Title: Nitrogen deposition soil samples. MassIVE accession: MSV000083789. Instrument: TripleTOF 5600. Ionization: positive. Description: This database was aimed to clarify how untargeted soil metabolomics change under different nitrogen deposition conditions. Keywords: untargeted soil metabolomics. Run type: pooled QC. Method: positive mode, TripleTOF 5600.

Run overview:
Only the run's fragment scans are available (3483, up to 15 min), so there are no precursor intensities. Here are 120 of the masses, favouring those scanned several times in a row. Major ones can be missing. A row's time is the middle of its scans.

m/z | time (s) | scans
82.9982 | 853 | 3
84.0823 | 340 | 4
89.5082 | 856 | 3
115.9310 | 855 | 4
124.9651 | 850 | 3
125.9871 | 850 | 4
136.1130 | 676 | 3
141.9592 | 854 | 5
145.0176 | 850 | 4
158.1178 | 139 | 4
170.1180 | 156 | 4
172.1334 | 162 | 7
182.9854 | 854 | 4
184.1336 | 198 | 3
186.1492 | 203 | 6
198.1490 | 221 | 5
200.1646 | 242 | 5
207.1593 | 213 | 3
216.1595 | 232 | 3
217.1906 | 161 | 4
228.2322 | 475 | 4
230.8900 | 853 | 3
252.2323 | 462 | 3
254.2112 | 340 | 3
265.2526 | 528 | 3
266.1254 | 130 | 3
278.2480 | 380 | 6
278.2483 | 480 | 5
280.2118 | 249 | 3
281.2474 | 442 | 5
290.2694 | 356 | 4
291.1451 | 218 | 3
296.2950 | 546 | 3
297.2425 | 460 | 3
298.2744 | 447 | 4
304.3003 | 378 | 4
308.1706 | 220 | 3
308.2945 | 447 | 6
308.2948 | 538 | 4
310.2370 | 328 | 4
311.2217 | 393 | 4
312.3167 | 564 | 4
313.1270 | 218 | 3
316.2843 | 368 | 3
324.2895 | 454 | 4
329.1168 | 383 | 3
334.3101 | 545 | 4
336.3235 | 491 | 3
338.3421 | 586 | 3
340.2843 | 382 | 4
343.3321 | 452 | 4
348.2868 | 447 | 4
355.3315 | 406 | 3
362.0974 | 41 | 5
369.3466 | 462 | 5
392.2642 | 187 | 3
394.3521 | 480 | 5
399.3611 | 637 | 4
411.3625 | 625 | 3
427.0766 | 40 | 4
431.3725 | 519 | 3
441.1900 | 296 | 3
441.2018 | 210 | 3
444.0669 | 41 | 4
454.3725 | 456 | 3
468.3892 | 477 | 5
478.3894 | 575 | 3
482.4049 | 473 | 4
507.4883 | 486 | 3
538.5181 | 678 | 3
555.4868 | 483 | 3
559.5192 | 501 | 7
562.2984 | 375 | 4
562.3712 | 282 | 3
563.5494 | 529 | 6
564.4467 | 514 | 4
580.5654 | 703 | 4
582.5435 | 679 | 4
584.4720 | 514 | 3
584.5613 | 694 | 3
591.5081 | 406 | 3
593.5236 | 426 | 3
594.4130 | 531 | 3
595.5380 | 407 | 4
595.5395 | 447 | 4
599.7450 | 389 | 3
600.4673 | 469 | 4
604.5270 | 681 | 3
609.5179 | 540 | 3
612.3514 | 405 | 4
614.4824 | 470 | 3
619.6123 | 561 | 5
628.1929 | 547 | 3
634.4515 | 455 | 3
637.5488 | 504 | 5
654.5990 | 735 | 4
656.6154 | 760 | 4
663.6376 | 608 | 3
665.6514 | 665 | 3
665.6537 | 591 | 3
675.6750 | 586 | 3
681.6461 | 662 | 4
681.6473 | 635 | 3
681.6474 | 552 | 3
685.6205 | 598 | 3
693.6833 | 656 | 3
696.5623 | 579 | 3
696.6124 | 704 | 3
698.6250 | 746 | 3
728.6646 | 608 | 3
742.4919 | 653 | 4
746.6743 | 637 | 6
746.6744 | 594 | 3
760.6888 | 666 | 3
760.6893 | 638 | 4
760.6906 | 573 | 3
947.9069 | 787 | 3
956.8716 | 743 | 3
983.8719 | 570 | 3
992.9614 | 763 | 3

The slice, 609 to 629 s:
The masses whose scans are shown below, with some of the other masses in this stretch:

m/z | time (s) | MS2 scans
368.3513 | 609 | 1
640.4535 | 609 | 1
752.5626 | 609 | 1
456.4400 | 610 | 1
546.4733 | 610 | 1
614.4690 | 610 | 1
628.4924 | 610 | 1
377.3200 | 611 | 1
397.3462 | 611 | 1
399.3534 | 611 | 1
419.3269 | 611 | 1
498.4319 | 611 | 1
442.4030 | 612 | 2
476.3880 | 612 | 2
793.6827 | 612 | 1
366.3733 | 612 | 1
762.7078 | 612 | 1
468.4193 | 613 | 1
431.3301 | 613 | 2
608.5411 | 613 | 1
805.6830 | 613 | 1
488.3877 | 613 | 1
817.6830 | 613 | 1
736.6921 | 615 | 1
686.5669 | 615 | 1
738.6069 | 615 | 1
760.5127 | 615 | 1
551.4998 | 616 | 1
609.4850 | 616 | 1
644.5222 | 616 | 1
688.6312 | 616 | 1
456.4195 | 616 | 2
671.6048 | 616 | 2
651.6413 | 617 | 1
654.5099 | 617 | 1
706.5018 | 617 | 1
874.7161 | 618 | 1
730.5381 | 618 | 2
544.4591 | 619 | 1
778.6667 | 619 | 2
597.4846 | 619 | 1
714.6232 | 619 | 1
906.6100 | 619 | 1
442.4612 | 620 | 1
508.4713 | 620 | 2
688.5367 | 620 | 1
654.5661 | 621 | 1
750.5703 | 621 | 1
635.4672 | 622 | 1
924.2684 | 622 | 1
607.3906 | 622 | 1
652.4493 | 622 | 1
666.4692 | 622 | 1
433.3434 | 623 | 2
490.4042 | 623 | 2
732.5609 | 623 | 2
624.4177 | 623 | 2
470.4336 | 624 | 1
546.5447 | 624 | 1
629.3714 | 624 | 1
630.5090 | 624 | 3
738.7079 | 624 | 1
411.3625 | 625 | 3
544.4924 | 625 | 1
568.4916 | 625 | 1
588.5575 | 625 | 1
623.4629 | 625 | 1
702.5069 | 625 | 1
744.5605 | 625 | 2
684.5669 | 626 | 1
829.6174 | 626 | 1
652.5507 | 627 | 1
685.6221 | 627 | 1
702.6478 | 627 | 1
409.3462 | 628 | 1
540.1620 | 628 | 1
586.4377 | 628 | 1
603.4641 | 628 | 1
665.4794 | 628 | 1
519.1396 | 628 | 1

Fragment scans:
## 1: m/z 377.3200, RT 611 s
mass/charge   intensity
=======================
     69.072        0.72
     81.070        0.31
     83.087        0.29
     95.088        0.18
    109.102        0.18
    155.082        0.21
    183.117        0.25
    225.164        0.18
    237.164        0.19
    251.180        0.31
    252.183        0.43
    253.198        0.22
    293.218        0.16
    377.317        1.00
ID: Ion formula probably C28H41+. Estimated probability 0.79.
Fragment ions:
  m/z 377.317 C28H41+ precursor
  m/z 253.198 C19H25+
  m/z 251.180 C19H23+
  m/z 237.164 C18H21+
  m/z 225.164 C17H21+
  m/z 183.117 C14H15+
  m/z 109.102 C8H13+
  m/z 95.088 C7H11+
  m/z 83.087 C6H11+
  m/z 81.070 C6H9+
  m/z 69.072 C5H9+

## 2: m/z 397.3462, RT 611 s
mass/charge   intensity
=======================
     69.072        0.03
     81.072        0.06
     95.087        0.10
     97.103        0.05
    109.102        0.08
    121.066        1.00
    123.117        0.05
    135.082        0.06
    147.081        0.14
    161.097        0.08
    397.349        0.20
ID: C28H45O+; most likely C28H44O as [M+H]+. No structure assigned. Estimated probability 0.75.
Possible structures for C28H44O [M+H]+ (probability):
  CC(C)C(C)CCC(C)C1CCC2C3CCC4=CC(=O)C=CC4(C)C3CCC12C (in silico) 10%
  CCC(CCC(C)C1CCC2C1CCC1C2CCC2=CC(=O)C=CC21C)C(C)C 6%
  other 84%
Fragment ions:
  m/z 397.349 C28H45O+ precursor
  m/z 161.097 C11H13O+
  m/z 147.081 C10H11O+
  m/z 135.082 C9H11O+
  m/z 123.117 C9H15+
  m/z 121.066 C8H9O+
  m/z 109.102 C8H13+
  m/z 97.103 C7H13+
  m/z 95.087 C7H11+
  m/z 81.072 C6H9+

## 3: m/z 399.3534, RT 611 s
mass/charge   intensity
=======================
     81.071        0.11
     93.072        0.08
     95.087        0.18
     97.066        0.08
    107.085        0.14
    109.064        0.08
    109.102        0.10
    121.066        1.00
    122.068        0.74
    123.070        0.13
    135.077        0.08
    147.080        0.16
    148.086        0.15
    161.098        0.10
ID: Ion formula probably C28H45O+. What was isolated is the M+2 isotope of that ion. Estimated probability 0.73.

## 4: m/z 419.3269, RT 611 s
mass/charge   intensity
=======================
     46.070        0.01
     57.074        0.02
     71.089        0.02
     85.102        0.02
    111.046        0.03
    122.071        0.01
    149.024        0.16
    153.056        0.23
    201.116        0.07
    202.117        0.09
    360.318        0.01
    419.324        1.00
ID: Appears at about the same time as scan 2, and the two masses fit one molecule, C28H44O, as [M+H]+ there and [M+Na]+ here. The ion is then C28H44NaO+.

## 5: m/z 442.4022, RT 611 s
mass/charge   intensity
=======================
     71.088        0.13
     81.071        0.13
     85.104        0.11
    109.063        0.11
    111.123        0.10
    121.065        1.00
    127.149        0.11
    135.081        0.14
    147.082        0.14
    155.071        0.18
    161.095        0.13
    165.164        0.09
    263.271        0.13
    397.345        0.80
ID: Ion formula probably C30H52NO+. A better scan would help confirm this. Estimated probability 0.71.
Fragment ions:
  m/z 397.345 C28H45O+
  m/z 165.164 C12H21+
  m/z 161.095 C11H13O+
  m/z 147.082 C10H11O+
  m/z 135.081 C9H11O+
  m/z 127.149 C9H19+
  m/z 121.065 C8H9O+
  m/z 109.063 C7H9O+
  m/z 81.071 C6H9+

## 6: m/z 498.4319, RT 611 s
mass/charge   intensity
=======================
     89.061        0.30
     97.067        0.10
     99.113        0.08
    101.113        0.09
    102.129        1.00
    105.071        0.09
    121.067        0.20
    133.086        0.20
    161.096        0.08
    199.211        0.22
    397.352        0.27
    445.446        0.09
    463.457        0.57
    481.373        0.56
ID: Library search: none. Formula: undetermined. Low-mass fragments fit 102.129 C6H16N+, 97.067 C6H9O+, 89.061 C4H9O2+.

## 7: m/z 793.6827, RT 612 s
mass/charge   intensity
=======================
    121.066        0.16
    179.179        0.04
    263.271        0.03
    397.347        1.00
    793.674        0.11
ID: Appears at about the same time as scan 2, and together they fit one molecule, C28H44O, as [M+H]+ there and [2M+H]+ here. That would make the ion C56H89O2+.
Fragment ions:
  m/z 397.347 C28H45O+
  m/z 121.066 C8H9O+

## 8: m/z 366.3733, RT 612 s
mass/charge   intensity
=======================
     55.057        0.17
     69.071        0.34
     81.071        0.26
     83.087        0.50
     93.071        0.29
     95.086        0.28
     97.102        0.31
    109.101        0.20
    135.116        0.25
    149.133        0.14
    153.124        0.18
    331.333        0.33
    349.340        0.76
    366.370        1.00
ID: The ion is C24H48NO+. Estimated probability 1.00.
Fragment ions:
  m/z 331.333 C24H43+
  m/z 149.133 C11H17+
  m/z 135.116 C10H15+
  m/z 109.101 C8H13+
  m/z 97.102 C7H13+
  m/z 95.086 C7H11+
  m/z 93.071 C7H9+
  m/z 83.087 C6H11+
  m/z 81.071 C6H9+
  m/z 69.071 C5H9+

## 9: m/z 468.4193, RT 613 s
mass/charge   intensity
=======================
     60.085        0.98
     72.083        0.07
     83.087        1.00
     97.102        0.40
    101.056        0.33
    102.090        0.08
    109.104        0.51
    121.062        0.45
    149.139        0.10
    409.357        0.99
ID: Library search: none. Formula: undetermined. Low-mass fragments fit 149.139 C5H17N4O+, 97.102 C7H13+, 83.087 C6H11+.

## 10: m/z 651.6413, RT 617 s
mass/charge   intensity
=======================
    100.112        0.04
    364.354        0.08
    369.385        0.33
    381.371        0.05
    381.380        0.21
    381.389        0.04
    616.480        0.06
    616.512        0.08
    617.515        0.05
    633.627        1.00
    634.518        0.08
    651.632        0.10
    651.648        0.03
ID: C41H83N2O3+; most likely C41H82N2O3 as [M+H]+. No structure assigned. Estimated probability 0.93.
Fragment ions:
  m/z 651.648 C41H83N2O3+ precursor
  m/z 633.627 C41H81N2O2+
  m/z 381.389 C24H49N2O+
  m/z 381.371 C25H49O2+
  m/z 369.385 C23H49N2O+

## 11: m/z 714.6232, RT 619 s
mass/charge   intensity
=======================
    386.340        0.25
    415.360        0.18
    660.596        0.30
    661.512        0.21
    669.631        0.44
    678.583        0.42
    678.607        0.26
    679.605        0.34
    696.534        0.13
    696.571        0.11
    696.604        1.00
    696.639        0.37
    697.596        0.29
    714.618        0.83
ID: Ion formula probably C42H84NO7+. A better scan would help confirm this. Estimated probability 0.82.
Fragment ions:
  m/z 714.618 C42H84NO7+ precursor
  m/z 697.596 C42H81O7+
  m/z 678.607 C42H80NO5+
  m/z 660.596 C42H78NO4+

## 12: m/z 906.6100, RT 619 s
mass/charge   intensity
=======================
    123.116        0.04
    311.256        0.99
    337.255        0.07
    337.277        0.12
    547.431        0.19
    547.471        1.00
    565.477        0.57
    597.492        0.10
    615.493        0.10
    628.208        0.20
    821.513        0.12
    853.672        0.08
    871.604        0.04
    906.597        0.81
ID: Ion formula probably C47H89NO13P+. A better scan would help confirm this. Estimated probability 0.72.
Fragment ions:
  m/z 821.513 C42H78O13P+
  m/z 597.492 C32H70O7P+
  m/z 565.477 C35H66O3P+
  m/z 311.256 C19H35O3+
  m/z 123.116 C9H15+

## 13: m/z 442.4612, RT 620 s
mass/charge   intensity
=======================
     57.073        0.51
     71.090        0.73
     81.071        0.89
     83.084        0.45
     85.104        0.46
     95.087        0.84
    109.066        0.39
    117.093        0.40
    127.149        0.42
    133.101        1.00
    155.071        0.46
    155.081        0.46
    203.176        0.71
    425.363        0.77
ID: Ion formula probably C28H60NO2+.

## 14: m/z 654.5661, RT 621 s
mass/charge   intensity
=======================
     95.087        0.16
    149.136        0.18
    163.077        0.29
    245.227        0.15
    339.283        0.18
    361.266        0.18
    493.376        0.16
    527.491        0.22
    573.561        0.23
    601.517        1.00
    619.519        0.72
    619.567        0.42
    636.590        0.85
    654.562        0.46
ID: Ion formula probably C39H76NO6+.

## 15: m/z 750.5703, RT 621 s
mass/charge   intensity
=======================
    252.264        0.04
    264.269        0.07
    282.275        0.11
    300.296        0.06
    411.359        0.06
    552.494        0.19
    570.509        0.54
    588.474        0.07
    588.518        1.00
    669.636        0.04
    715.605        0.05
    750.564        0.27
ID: Tentatively the lipid HexCer 34:0;O5 (C40H79NO11, [M+H]+). Estimated probability 0.80.
Fragment ions:
  m/z 588.518 C34H70NO6+
  m/z 570.509 C34H68NO5+
  m/z 552.494 C34H66NO4+
  m/z 411.359 C29H47O+
  m/z 264.269 C18H34N+

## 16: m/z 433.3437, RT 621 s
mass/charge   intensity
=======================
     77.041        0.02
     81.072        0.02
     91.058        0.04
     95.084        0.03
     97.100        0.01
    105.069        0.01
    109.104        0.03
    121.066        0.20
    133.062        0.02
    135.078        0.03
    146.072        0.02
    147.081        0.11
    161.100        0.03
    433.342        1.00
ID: The ion is C29H46NaO+. Another ion of the same compound would help confirm this. Estimated probability 0.98.
Fragment ions:
  m/z 433.342 C29H46NaO+ precursor
  m/z 147.081 C10H11O+
  m/z 135.078 C7H12NaO+
  m/z 133.062 C7H10NaO+
  m/z 121.066 C8H9O+
  m/z 97.100 C7H13+

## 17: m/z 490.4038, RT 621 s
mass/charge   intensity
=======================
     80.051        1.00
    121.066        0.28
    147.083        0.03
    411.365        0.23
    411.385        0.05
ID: Ion formula probably C34H52NO+. Estimated probability 0.77.
Fragment ions:
  m/z 411.365 C29H47O+
  m/z 121.066 C8H9O+
  m/z 80.051 C5H6N+

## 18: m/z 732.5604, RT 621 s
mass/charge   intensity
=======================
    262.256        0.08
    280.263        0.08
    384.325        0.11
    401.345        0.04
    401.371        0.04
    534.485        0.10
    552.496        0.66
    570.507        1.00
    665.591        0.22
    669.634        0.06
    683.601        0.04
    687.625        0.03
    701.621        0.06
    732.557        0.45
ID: Tentatively the lipid HexCer 34:1;O4 (C40H77NO10, [M+H]+). Estimated probability 0.51.
Fragment ions:
  m/z 732.557 C40H78NO10+ precursor
  m/z 570.507 C34H68NO5+
  m/z 552.496 C34H66NO4+
  m/z 534.485 C34H64NO3+
  m/z 401.345 C27H45O2+
  m/z 384.325 C26H42NO+
  m/z 280.263 C18H34NO+
  m/z 262.256 C18H32N+

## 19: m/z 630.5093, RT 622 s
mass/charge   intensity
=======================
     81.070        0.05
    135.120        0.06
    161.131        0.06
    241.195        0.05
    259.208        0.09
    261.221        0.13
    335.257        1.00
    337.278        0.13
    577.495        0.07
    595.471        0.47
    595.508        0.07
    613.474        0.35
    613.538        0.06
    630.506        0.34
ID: The ion is C39H68NO5+. Estimated probability 1.00.
Fragment ions:
  m/z 630.506 C39H68NO5+ precursor
  m/z 595.471 C39H63O4+
  m/z 335.257 C21H35O3+
  m/z 261.221 C18H29O+
  m/z 259.208 C18H27O+
  m/z 241.195 C18H25+
  m/z 81.070 C6H9+

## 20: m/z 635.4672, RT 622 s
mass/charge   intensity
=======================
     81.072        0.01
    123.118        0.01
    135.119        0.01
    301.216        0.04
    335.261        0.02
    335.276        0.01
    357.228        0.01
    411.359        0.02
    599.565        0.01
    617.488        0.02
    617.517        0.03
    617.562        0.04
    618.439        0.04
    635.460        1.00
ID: The ion is C39H64NaO5+. Another ion of the same compound would help confirm this.

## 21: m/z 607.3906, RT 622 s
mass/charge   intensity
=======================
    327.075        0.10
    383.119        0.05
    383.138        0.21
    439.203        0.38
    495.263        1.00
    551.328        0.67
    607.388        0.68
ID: C38H56O4P+; most likely C38H55O4P as [M+H]+. No structure assigned. Estimated probability 0.86.
Possible structures for C38H55O4P [M+H]+ (probability):
  CC(C)(C)c1ccc(OP(=O)(Oc2ccc(C(C)(C)C)cc2C(C)(C)C)Oc2ccc(C(C)(C)C)cc2C(C)(C)C)cc1 (in silico) 16%
  (2-tert-butylphenyl) bis(2,4-ditert-butylphenyl) phosphate, CC(C)(C)c1ccc(OP(=O)(Oc2ccccc2C(C)(C)C)Oc2ccc(C(C)(C)C)cc2C(C)(C)C)c(C(C)(C)C)c1 4%
  other 80%
Fragment ions:
  m/z 607.388 C38H56O4P+ precursor
  m/z 551.328 C34H48O4P+
  m/z 495.263 C30H40O4P+
  m/z 439.203 C26H32O4P+
  m/z 383.138 C22H24O4P+
  m/z 327.075 C18H16O4P+

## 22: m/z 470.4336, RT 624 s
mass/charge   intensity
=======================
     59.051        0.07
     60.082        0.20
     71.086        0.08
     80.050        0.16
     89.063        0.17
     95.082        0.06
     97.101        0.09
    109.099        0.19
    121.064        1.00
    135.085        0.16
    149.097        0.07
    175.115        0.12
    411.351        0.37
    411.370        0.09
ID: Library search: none. Ranked ion formulas (unconfirmed): C32H56NO+, score 0.64. If right, neutral C32H55NO, [M+H]+. Assuming C32H56NO+: assigned product ions: 149.097 C10H13O+, 121.064 C8H9O+, 97.101 C7H13+, 80.050 C5H6N+, 71.086 C5H11+, 60.082 C3H10N+.

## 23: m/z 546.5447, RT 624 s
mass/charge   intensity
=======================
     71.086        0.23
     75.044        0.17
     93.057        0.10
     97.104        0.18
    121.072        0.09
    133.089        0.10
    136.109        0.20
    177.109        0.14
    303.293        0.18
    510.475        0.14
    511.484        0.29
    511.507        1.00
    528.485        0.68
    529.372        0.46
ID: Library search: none. Formula: undetermined. Mass differences fit H2O + NH3 to 511.507. Low-mass fragments fit 75.044 C3H7O2+, 71.086 C5H11+.

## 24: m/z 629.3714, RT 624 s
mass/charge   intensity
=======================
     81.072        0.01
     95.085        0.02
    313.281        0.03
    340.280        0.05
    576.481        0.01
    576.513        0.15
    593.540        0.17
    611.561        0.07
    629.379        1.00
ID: Comes out with scan 21, and together they fit one molecule, C38H55O4P, as [M+H]+ there and [M+Na]+ here. So this ion is probably C38H55NaO4P+.

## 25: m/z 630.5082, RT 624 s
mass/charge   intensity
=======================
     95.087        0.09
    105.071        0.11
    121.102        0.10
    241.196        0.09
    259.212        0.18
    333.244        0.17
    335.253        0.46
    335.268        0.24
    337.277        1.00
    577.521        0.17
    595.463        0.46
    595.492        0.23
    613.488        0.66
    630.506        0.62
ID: The ion is C39H68NO5+. Estimated probability 0.98. Class: Glycerolipids.
Fragment ions:
  m/z 630.506 C39H68NO5+ precursor
  m/z 613.488 C39H65O5+
  m/z 333.244 C21H33O3+
  m/z 241.196 C18H25+
  m/z 121.102 C9H13+
  m/z 105.071 C8H9+
  m/z 95.087 C7H11+

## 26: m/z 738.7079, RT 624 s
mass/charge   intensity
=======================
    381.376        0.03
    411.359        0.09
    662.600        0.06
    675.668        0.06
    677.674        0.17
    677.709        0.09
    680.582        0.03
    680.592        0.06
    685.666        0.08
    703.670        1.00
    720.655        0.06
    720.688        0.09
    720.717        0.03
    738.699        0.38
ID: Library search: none. Ranked ion formulas (unconfirmed): C50H92NO2+, score 0.42. Mass differences fit H2O + NH3 to 703.670.

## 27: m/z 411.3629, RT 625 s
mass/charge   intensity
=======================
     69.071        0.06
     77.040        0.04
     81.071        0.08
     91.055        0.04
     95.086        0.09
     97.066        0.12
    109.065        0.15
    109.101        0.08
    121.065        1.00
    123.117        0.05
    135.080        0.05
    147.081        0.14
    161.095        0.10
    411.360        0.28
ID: The ion is C29H47O+. Estimated probability 1.00.
Fragment ions:
  m/z 411.360 C29H47O+ precursor
  m/z 161.095 C11H13O+
  m/z 147.081 C10H11O+
  m/z 135.080 C9H11O+
  m/z 123.117 C9H15+
  m/z 121.065 C8H9O+
  m/z 109.101 C8H13+
  m/z 109.065 C7H9O+
  m/z 97.066 C6H9O+
  m/z 95.086 C7H11+
  m/z 91.055 C7H7+
  m/z 81.071 C6H9+
  m/z 69.071 C5H9+

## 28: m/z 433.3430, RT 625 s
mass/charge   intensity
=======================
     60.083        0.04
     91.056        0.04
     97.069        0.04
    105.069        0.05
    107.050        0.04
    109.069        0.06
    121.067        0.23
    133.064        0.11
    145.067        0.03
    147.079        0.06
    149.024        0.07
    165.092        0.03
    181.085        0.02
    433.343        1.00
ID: The ion is C29H46NaO+. Another ion of the same compound would help confirm this. Estimated probability 0.98.
Fragment ions:
  m/z 433.343 C29H46NaO+ precursor
  m/z 147.079 C8H12NaO+
  m/z 145.067 C10H9O+
  m/z 121.067 C8H9O+
  m/z 107.050 C7H7O+

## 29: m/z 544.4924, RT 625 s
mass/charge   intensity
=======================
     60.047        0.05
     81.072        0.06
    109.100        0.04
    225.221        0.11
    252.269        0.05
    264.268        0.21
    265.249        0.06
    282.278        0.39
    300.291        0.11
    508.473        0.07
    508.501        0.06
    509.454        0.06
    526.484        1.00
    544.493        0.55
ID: Tentatively the lipid Cer 32:0;O4 (C32H65NO5, [M+H]+). Estimated probability 0.64.
Fragment ions:
  m/z 544.493 C32H66NO5+ precursor
  m/z 526.484 C32H64NO4+
  m/z 509.454 C32H61O4+
  m/z 508.473 C32H62NO3+
  m/z 300.291 C18H38NO2+
  m/z 282.278 C18H36NO+
  m/z 264.268 C18H34N+
  m/z 252.269 C17H34N+
  m/z 225.221 C15H29O+
  m/z 109.100 C8H13+
  m/z 81.072 C6H9+

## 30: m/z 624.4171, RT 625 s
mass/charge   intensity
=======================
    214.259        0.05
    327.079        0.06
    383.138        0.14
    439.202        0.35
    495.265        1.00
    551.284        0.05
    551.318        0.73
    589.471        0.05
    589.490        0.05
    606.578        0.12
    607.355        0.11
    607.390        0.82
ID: Appears at about the same time as scan 21, and the two masses fit one molecule, C38H55O4P, as [M+H]+ there and [M+NH4]+ here. The ion is then C38H59NO4P+.
Possible structures for C38H55O4P [M+NH4]+ (probability):
  CC(C)(C)c1ccc(OP(=O)(Oc2ccc(C(C)(C)C)cc2C(C)(C)C)Oc2ccc(C(C)(C)C)cc2C(C)(C)C)cc1 (in silico) 15%
  other 85%
Fragment ions:
  m/z 607.390 C38H56O4P+
  m/z 495.265 C30H40O4P+
  m/z 439.202 C26H32O4P+
  m/z 383.138 C22H24O4P+

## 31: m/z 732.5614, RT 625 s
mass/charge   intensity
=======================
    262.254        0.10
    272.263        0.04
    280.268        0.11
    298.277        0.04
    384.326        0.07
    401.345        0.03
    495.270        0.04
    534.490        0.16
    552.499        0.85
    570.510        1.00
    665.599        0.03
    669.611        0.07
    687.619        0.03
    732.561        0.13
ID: Tentatively the lipid HexCer 34:1;O4 (C40H77NO10, [M+H]+). Estimated probability 0.52.
Fragment ions:
  m/z 732.561 C40H78NO10+ precursor
  m/z 570.510 C34H68NO5+
  m/z 552.499 C34H66NO4+
  m/z 534.490 C34H64NO3+
  m/z 384.326 C26H42NO+
  m/z 298.277 C18H36NO2+
  m/z 280.268 C18H34NO+
  m/z 262.254 C18H32N+

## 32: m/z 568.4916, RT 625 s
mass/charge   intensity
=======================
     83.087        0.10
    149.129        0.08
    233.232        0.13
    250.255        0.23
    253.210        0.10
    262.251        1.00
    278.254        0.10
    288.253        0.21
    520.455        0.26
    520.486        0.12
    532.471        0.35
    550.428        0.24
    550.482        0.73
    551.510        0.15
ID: C34H66NO5+; most likely C34H65NO5 as [M+H]+. No structure assigned. Estimated probability 0.78.
Fragment ions:
  m/z 550.482 C34H64NO4+
  m/z 532.471 C34H62NO3+
  m/z 288.253 C16H34NO3+
  m/z 262.251 C18H32N+
  m/z 250.255 C17H32N+
  m/z 83.087 C6H11+

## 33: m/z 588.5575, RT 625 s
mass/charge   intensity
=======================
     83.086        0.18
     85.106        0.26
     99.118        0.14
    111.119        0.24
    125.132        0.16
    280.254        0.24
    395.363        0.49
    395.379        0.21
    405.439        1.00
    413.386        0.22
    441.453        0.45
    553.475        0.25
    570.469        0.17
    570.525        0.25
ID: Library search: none. Formula: undetermined. Low-mass fragments fit 125.132 C9H17+, 99.118 C7H15+, 83.086 C6H11+.

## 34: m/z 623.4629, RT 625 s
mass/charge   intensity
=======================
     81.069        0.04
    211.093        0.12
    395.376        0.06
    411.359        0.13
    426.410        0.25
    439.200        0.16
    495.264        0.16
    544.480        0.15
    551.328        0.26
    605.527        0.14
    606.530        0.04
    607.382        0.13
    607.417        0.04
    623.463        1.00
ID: Ion formula probably C38H64NaO5+. Another ion of the same compound would help confirm this.

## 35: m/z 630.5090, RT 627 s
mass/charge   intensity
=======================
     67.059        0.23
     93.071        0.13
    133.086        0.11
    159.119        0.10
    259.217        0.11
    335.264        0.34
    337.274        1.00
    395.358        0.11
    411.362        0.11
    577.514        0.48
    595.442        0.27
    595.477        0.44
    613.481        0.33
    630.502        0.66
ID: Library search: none. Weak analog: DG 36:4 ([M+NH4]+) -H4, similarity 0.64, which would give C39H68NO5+. Ranked ion formulas (unconfirmed): C39H68NO5+, score 0.67. If right, neutral C39H64O5, [M+NH4]+. Assuming C39H68NO5+: fragments: 613.481 C39H65O5+, 595.477 C39H63O4+, 411.362 C29H47O+, 337.274 C21H37O3+, 93.071 C7H9+. Mass differences fit NH3 to 613.481, H2O + NH3 to 595.477.

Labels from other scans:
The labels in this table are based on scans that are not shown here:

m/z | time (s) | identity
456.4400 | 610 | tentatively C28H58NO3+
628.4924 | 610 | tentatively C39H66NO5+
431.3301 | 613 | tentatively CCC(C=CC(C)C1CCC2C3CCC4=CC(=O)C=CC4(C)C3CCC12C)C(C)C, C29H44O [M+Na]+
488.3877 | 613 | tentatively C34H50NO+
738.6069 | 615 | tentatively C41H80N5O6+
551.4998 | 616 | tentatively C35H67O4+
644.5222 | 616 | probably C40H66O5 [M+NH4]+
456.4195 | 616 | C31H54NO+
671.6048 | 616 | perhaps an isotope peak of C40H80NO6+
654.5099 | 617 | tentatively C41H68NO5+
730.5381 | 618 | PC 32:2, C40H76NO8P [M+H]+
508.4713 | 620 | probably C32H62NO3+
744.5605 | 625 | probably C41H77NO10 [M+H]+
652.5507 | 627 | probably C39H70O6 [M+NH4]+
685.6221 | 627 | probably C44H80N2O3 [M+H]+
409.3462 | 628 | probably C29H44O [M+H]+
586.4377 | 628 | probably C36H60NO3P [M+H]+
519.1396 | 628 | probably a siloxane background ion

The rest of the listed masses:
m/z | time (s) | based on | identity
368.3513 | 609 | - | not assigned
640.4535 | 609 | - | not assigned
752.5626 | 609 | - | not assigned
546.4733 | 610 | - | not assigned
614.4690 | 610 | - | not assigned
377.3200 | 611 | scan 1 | tentatively C28H41+
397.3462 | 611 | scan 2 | probably C28H44O [M+H]+
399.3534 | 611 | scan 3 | perhaps an isotope peak of C28H45O+
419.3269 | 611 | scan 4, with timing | probably [M+Na]+ of the molecule that gives 397.3462 (C28H44O)
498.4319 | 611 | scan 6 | not assigned
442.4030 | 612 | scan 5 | tentatively C30H52NO+
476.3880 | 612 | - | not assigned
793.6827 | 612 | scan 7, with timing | probably [2M+H]+ of the molecule that gives 397.3462 (C28H44O)
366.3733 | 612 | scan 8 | C24H48NO+
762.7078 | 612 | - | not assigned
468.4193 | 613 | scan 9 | not assigned
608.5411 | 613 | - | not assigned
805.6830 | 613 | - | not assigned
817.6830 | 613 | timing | probably [2M+H]+ of the molecule that gives 431.3301 (C29H44O)
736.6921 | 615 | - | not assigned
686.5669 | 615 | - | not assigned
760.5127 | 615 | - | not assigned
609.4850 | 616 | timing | probably [M+H-H2O]+ of the molecule that gives 644.5222 (C40H66O5)
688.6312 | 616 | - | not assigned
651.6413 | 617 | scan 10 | probably C41H82N2O3 [M+H]+
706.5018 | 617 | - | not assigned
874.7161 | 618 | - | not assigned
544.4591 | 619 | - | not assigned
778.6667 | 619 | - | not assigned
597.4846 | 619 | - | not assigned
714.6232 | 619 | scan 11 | tentatively C42H84NO7+
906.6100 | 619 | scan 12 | tentatively C47H89NO13P+
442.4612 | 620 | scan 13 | tentatively C28H60NO2+
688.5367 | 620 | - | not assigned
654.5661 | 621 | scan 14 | tentatively C39H76NO6+
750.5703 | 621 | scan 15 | tentatively HexCer 34:0;O5, C40H79NO11 [M+H]+
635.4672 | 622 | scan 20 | probably C39H64NaO5+
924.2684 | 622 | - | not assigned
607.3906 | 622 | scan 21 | probably C38H55O4P [M+H]+
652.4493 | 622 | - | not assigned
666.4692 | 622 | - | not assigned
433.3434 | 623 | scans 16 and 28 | probably C29H46NaO+
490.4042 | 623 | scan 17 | tentatively C34H52NO+
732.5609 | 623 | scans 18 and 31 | tentatively HexCer 34:1;O4, C40H77NO10 [M+H]+
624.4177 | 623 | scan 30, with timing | probably [M+NH4]+ of the molecule that gives 607.3906 (C38H55O4P)
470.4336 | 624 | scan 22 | not assigned
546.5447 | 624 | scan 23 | not assigned
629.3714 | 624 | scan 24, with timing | probably [M+Na]+ of the molecule that gives 607.3906 (C38H55O4P)
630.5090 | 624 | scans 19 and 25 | C39H68NO5+
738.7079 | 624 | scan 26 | not assigned
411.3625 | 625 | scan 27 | C29H47O+
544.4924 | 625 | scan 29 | tentatively Cer 32:0;O4, C32H65NO5 [M+H]+
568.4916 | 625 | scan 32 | probably C34H65NO5 [M+H]+
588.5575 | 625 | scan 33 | not assigned
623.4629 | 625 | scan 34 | tentatively C38H64NaO5+
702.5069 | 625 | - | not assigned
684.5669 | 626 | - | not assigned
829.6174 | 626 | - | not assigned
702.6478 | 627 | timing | probably [M+NH4]+ of the molecule that gives 685.6221 (C44H80N2O3)
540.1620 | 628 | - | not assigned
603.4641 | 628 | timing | probably [M+NH4]+ of the molecule that gives 586.4377 (C36H60NO3P)
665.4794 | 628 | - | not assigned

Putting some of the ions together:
- At 611 s, 3 masses probably come from one molecule, C28H44O: 397.3462 [M+H]+, 419.3269 [M+Na]+ and 793.6827 [2M+H]+.
- At 613 s, 2 masses probably come from one molecule, tentatively CCC(C=CC(C)C1CCC2C3CCC4=CC(=O)C=CC4(C)C3CCC12C)C(C)C (C29H44O): 431.3301 [M+Na]+ and 817.6830 [2M+H]+.
- At 616 s, 2 masses probably come from one molecule, C40H66O5: 644.5222 [M+NH4]+ and 609.4850 [M+H-H2O]+.
- At 622 s, 3 masses probably come from one molecule, C38H55O4P: 607.3906 [M+H]+, 629.3714 [M+Na]+ and 624.4177 [M+NH4]+.
- At 627 s, 2 masses probably come from one molecule, C44H80N2O3: 685.6221 [M+H]+ and 702.6478 [M+NH4]+.
- At 628 s, 2 masses probably come from one molecule, C36H60NO3P: 586.4377 [M+H]+ and 603.4641 [M+NH4]+.